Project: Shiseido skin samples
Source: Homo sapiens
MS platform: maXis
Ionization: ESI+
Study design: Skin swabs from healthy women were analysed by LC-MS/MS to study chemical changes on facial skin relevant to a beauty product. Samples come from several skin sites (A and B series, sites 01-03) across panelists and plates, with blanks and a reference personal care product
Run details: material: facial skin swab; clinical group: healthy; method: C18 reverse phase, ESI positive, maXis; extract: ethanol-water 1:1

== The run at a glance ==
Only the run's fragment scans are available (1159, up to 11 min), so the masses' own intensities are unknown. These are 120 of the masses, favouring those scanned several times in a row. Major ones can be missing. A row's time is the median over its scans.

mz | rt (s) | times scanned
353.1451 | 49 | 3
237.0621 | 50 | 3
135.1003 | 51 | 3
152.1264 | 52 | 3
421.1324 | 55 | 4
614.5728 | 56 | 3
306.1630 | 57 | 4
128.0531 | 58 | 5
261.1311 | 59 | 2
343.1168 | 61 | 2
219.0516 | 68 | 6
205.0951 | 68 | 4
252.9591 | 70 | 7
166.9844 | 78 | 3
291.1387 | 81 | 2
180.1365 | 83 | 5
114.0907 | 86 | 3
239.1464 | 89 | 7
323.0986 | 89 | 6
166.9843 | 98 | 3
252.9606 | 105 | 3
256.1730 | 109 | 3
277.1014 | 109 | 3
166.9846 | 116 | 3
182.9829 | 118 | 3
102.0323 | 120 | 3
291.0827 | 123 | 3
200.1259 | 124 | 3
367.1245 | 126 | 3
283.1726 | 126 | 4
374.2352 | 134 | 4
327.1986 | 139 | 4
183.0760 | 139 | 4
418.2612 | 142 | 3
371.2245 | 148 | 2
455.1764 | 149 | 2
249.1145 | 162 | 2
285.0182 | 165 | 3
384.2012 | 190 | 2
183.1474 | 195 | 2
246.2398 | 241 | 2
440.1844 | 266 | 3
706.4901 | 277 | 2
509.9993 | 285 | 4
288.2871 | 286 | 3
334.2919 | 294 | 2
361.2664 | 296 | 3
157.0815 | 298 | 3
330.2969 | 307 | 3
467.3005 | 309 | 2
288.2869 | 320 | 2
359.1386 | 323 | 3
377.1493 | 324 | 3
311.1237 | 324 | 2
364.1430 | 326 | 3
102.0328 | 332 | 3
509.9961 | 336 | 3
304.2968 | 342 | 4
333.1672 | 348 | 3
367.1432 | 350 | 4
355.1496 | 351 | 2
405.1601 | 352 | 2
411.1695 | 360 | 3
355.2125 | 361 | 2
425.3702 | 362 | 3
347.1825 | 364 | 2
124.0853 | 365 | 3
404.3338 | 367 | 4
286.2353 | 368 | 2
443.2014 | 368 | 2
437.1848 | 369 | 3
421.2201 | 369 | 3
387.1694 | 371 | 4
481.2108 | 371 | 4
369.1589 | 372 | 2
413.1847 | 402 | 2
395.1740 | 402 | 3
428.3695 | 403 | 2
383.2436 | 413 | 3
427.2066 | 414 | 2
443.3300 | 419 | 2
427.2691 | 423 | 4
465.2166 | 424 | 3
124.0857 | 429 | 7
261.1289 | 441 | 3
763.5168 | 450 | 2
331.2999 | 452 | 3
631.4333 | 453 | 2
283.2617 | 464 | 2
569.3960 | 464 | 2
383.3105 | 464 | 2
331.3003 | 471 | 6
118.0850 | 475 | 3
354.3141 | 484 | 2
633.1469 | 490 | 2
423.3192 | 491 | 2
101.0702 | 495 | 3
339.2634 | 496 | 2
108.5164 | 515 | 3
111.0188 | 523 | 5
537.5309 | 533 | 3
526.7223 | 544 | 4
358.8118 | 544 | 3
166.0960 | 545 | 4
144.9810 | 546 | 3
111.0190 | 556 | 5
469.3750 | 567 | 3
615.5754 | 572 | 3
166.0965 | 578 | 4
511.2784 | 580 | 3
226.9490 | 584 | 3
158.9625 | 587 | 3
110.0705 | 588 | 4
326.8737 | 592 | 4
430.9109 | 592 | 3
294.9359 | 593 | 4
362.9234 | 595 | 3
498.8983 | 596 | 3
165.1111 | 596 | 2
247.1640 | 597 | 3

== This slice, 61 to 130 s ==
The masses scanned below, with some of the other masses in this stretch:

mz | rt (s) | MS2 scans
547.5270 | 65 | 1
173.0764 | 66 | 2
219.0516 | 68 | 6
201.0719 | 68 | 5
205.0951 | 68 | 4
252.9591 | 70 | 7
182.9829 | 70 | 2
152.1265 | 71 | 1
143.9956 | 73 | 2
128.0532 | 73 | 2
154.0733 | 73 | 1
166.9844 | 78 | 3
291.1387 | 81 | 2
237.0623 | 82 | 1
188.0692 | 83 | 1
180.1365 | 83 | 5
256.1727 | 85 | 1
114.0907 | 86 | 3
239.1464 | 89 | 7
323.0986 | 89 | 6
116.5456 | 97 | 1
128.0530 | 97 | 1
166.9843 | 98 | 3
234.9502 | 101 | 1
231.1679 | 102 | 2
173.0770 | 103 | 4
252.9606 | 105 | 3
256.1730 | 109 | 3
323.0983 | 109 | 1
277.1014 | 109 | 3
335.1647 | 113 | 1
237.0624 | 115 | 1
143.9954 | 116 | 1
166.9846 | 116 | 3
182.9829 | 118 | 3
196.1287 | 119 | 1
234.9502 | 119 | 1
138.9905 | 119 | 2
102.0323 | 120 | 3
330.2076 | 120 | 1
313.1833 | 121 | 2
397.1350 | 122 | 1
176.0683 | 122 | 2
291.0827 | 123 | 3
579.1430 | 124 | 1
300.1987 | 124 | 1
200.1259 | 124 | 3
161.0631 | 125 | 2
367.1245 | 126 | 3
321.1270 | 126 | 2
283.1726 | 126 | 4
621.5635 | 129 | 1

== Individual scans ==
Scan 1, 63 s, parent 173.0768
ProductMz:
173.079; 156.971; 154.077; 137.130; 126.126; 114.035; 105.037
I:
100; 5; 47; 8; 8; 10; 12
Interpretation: Best ion formula, uncertain: C6H14NaO4+. Another ion of the same compound would help confirm this.

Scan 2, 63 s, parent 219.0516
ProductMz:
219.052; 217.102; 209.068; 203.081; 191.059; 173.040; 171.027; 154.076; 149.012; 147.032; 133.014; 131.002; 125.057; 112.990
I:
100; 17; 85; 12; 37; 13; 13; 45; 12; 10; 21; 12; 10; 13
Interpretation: Probably not a sample metabolite as such: calcium adduct ion, CaC7H15O5+. A better scan would help confirm this.

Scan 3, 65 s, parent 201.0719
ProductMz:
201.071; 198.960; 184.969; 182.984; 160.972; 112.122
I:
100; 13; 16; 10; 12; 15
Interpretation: Reads as inorganic or metal-containing ion. A better scan would help confirm this.

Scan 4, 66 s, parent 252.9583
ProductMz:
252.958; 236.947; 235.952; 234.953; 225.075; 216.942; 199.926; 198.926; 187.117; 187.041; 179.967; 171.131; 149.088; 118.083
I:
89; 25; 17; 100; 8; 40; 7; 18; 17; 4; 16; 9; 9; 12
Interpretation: Reads as inorganic or metal-containing ion.

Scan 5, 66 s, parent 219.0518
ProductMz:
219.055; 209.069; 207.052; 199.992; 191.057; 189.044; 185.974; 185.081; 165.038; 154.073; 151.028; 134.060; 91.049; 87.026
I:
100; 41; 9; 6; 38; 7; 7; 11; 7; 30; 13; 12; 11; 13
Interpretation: Probably not a sample metabolite as such: calcium adduct ion, CaC7H15O5+. A better scan would help confirm this.

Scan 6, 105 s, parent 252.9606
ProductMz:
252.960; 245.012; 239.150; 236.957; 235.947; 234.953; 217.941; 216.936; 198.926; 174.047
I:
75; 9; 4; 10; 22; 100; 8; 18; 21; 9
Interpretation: Reads as inorganic or metal-containing ion.

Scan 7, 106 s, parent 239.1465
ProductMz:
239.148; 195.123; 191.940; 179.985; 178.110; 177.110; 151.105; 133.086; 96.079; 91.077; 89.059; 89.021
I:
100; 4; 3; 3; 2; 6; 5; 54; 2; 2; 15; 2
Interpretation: [M+H]+ of C10H22O6, probably pentaethylene glycol, OCCOCCOCCOCCOCCO. A better scan would help confirm this.
Chance of each structure for C10H22O6 [M+H]+:
pentaethylene glycol, OCCOCCOCCOCCOCCO (82%)
none of these (18%)
Peaks:
239.148 C10H23O6+ (precursor)
195.123 C8H19O5+ loss of C2H4O
133.086 C6H13O3+ from *CCOCCOCCO
89.059 C4H9O2+ from *CCOCCO

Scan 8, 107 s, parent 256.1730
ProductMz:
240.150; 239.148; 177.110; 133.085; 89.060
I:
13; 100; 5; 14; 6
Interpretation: [M+NH4]+ of C10H22O6, probably pentaethylene glycol, OCCOCCOCCOCCOCCO. Likely class: Organooxygen compounds.
Chance of each structure for C10H22O6 [M+NH4]+:
pentaethylene glycol, OCCOCCOCCOCCOCCO (88%)
none of these (12%)
Peaks:
239.148 C10H23O6+ loss of NH3
133.085 C6H13O3+ from *CCOCCOCCO
89.060 C4H9O2+ from *CCOCCO

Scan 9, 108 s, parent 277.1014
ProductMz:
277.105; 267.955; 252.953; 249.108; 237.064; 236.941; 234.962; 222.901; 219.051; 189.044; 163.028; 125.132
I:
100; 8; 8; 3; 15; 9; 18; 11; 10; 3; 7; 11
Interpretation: Appears at about the same time as scan 8, and together they fit one molecule, C10H22O6, as [M+NH4]+ there and [M+K]+ here. Without that clue: Losses from the precursor: CO to 249.108. Fragments with one fitting formula: 125.132 C9H17+. No confident formula. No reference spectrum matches.

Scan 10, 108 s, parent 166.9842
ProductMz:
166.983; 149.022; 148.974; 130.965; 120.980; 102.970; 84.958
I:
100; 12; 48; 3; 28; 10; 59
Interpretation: Reads as inorganic or metal-containing ion.

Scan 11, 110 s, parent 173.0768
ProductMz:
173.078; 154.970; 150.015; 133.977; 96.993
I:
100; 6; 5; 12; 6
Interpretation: Best ion formula, uncertain: C6H14NaO4+. Another ion of the same compound would help confirm this.

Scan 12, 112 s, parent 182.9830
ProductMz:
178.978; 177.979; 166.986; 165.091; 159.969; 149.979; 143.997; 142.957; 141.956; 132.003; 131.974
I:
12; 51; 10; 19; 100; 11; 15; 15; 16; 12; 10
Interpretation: Reads as inorganic or metal-containing ion.

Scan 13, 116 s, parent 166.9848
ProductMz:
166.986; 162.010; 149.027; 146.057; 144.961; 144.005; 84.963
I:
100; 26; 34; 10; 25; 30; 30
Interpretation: Reads as inorganic or metal-containing ion. A better scan would help confirm this.

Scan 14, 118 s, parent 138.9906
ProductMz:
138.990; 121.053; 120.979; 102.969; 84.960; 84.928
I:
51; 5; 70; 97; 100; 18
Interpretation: Probably not a sample metabolite as such: calcium adduct ion, CaCH7O5+.

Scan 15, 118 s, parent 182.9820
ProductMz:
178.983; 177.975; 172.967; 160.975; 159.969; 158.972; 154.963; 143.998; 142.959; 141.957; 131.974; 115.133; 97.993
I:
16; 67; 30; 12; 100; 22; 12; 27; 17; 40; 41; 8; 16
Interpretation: Reads as inorganic or metal-containing ion. A better scan would help confirm this.

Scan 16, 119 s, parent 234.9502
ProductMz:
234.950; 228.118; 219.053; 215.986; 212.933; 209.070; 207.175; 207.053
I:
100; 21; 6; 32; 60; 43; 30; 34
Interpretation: Reads as inorganic or metal-containing ion. A better scan would help confirm this.

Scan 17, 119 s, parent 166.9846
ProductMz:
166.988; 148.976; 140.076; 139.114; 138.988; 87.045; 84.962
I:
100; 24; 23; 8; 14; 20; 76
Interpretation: Reads as inorganic or metal-containing ion. A better scan would help confirm this.

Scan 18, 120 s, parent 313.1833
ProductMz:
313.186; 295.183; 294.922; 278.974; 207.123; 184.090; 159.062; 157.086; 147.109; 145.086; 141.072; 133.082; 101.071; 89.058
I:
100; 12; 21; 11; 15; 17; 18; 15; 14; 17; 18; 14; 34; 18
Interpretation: Best ion formula, uncertain: C13H29O8+. A better scan would help confirm this. Some main peaks are unassigned, so the spectrum may be mixed.

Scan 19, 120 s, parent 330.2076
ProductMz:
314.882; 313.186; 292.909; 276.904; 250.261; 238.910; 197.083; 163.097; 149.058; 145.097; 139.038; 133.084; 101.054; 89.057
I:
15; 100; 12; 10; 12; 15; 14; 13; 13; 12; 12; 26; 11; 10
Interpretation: Best ion formula, uncertain: C20H28NO3+. A better scan would help confirm this.

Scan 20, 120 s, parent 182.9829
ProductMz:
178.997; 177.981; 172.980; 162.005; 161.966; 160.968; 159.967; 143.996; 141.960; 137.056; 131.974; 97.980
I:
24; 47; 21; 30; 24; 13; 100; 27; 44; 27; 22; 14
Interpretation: Reads as inorganic or metal-containing ion. A better scan would help confirm this.

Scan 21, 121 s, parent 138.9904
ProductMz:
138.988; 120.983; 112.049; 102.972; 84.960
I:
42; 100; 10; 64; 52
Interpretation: Probably not a sample metabolite as such: calcium adduct ion, CaCH7O5+. A better scan would help confirm this.

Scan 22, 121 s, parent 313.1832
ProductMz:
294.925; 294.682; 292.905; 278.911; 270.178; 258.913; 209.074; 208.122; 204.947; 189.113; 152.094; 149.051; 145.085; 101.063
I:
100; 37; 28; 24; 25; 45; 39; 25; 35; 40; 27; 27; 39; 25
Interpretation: Best ion formula, uncertain: C13H29O8+. A better scan would help confirm this. Some main peaks are unassigned, so the spectrum may be mixed.

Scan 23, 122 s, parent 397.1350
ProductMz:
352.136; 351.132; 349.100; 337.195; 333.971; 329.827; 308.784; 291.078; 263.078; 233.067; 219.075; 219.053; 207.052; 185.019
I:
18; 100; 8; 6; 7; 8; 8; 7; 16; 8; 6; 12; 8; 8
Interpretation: Losses from the precursor: CH2O2 to 351.132. Candidate ion formulas, none certain: C16H21N4O8+ 0.15. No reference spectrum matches.

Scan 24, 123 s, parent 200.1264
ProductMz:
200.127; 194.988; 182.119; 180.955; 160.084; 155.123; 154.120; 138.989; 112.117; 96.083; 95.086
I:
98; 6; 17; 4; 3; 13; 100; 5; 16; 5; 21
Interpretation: Best ion formula, uncertain: C10H18NO3+. A better scan would help confirm this.

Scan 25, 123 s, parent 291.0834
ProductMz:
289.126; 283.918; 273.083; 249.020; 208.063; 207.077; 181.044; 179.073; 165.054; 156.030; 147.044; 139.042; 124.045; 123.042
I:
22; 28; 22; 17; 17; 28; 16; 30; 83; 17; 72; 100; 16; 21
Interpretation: Composition C15H15O6+; not identified further. A better scan would help confirm this. Some main peaks are unassigned, so the spectrum may be mixed.

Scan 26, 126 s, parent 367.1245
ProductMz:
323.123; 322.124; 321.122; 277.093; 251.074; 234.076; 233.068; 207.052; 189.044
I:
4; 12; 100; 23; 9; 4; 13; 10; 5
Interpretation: Losses from the precursor: CH2O2 to 321.122. Candidate ion formulas, none certain: C15H19N4O7+ 0.26; C18H18F3N2O3+ 0.09. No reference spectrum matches.

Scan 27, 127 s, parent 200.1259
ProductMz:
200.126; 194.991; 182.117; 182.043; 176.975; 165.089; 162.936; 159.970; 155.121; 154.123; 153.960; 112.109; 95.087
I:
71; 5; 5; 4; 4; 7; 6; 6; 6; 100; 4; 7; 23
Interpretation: C10H18NO3+; most likely C10H17NO3 as [M+H]+. No structure assigned. Likely class: Carboxylic acids and derivatives. A better scan would help confirm this.
Peaks:
200.126 C10H18NO3+ (precursor)
182.117 C10H16NO2+ loss of H2O
154.123 C9H16NO+ loss of CH2O2
95.087 C7H11+ loss of C3H7NO3

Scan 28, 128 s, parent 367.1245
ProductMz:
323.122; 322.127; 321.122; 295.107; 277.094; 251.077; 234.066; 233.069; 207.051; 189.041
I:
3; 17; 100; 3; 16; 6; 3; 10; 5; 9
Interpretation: Candidate ion formulas, none certain: C15H19N4O7+ 0.29. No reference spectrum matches.

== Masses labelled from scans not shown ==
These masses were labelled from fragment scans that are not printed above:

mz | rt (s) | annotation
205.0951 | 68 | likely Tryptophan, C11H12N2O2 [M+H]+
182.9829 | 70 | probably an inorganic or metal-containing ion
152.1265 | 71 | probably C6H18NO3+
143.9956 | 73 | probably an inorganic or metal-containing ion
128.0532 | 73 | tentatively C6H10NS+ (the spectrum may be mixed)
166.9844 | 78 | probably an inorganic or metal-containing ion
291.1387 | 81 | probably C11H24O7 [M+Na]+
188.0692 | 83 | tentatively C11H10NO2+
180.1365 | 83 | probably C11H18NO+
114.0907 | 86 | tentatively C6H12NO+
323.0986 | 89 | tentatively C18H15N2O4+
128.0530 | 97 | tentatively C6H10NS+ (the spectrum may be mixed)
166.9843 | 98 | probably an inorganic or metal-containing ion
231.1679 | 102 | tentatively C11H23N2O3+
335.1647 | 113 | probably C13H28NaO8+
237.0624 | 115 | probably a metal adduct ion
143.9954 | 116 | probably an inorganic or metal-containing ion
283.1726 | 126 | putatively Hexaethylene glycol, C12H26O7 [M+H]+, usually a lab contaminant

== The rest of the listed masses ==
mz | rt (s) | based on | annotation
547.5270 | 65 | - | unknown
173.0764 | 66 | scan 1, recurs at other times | tentatively C6H14NaO4+ (perhaps background, or a peak's tail)
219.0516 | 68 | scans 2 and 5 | probably a calcium adduct ion
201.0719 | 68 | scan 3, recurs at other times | probably an inorganic or metal-containing ion (perhaps background, or a peak's tail)
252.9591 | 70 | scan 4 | probably an inorganic or metal-containing ion
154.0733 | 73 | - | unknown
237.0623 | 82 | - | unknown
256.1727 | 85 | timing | probably [M+NH4]+ of the molecule that gives 239.1464 (likely pentaethylene glycol), usually a lab contaminant
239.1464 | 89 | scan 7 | likely pentaethylene glycol, C10H22O6 [M+H]+, usually a lab contaminant
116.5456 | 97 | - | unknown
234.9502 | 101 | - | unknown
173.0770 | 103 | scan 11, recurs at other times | tentatively C6H14NaO4+ (perhaps background, or a peak's tail)
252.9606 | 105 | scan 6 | probably an inorganic or metal-containing ion
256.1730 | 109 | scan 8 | likely pentaethylene glycol, C10H22O6 [M+NH4]+, usually a lab contaminant
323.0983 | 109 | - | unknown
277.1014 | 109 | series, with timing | probably [M+K]+ of the molecule that gives 256.1730 (likely pentaethylene glycol), usually a lab contaminant
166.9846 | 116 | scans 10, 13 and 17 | probably an inorganic or metal-containing ion
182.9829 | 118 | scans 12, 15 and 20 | probably an inorganic or metal-containing ion
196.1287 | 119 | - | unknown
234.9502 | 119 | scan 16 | probably an inorganic or metal-containing ion
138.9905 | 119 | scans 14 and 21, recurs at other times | probably a calcium adduct ion (perhaps background, or a peak's tail)
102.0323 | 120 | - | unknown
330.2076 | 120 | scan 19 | tentatively C20H28NO3+
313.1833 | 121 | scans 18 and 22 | tentatively C13H29O8+ (the spectrum may be mixed)
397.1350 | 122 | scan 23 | unknown
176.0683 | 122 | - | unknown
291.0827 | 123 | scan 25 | probably C15H15O6+ (the spectrum may be mixed)
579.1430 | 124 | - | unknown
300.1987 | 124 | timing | probably [M+NH4]+ of the molecule that gives 283.1726 (putatively Hexaethylene glycol), usually a lab contaminant
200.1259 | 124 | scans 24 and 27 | probably C10H17NO3 [M+H]+
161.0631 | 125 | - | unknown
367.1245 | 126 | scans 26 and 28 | unknown
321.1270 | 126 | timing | probably [M+K]+ of the molecule that gives 283.1726 (putatively Hexaethylene glycol), usually a lab contaminant
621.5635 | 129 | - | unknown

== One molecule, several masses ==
- At 89 s, 2 masses probably come from one molecule, likely pentaethylene glycol (C10H22O6), usually a lab contaminant: 239.1464 [M+H]+ and 256.1727 [M+NH4]+.
- At 109 s, 2 masses probably come from one molecule, likely pentaethylene glycol (C10H22O6), usually a lab contaminant: 256.1730 [M+NH4]+ and 277.1014 [M+K]+.
- At 126 s, 3 masses probably come from one molecule, putatively Hexaethylene glycol (C12H26O7), usually a lab contaminant: 283.1726 [M+H]+, 300.1987 [M+NH4]+ and 321.1270 [M+K]+.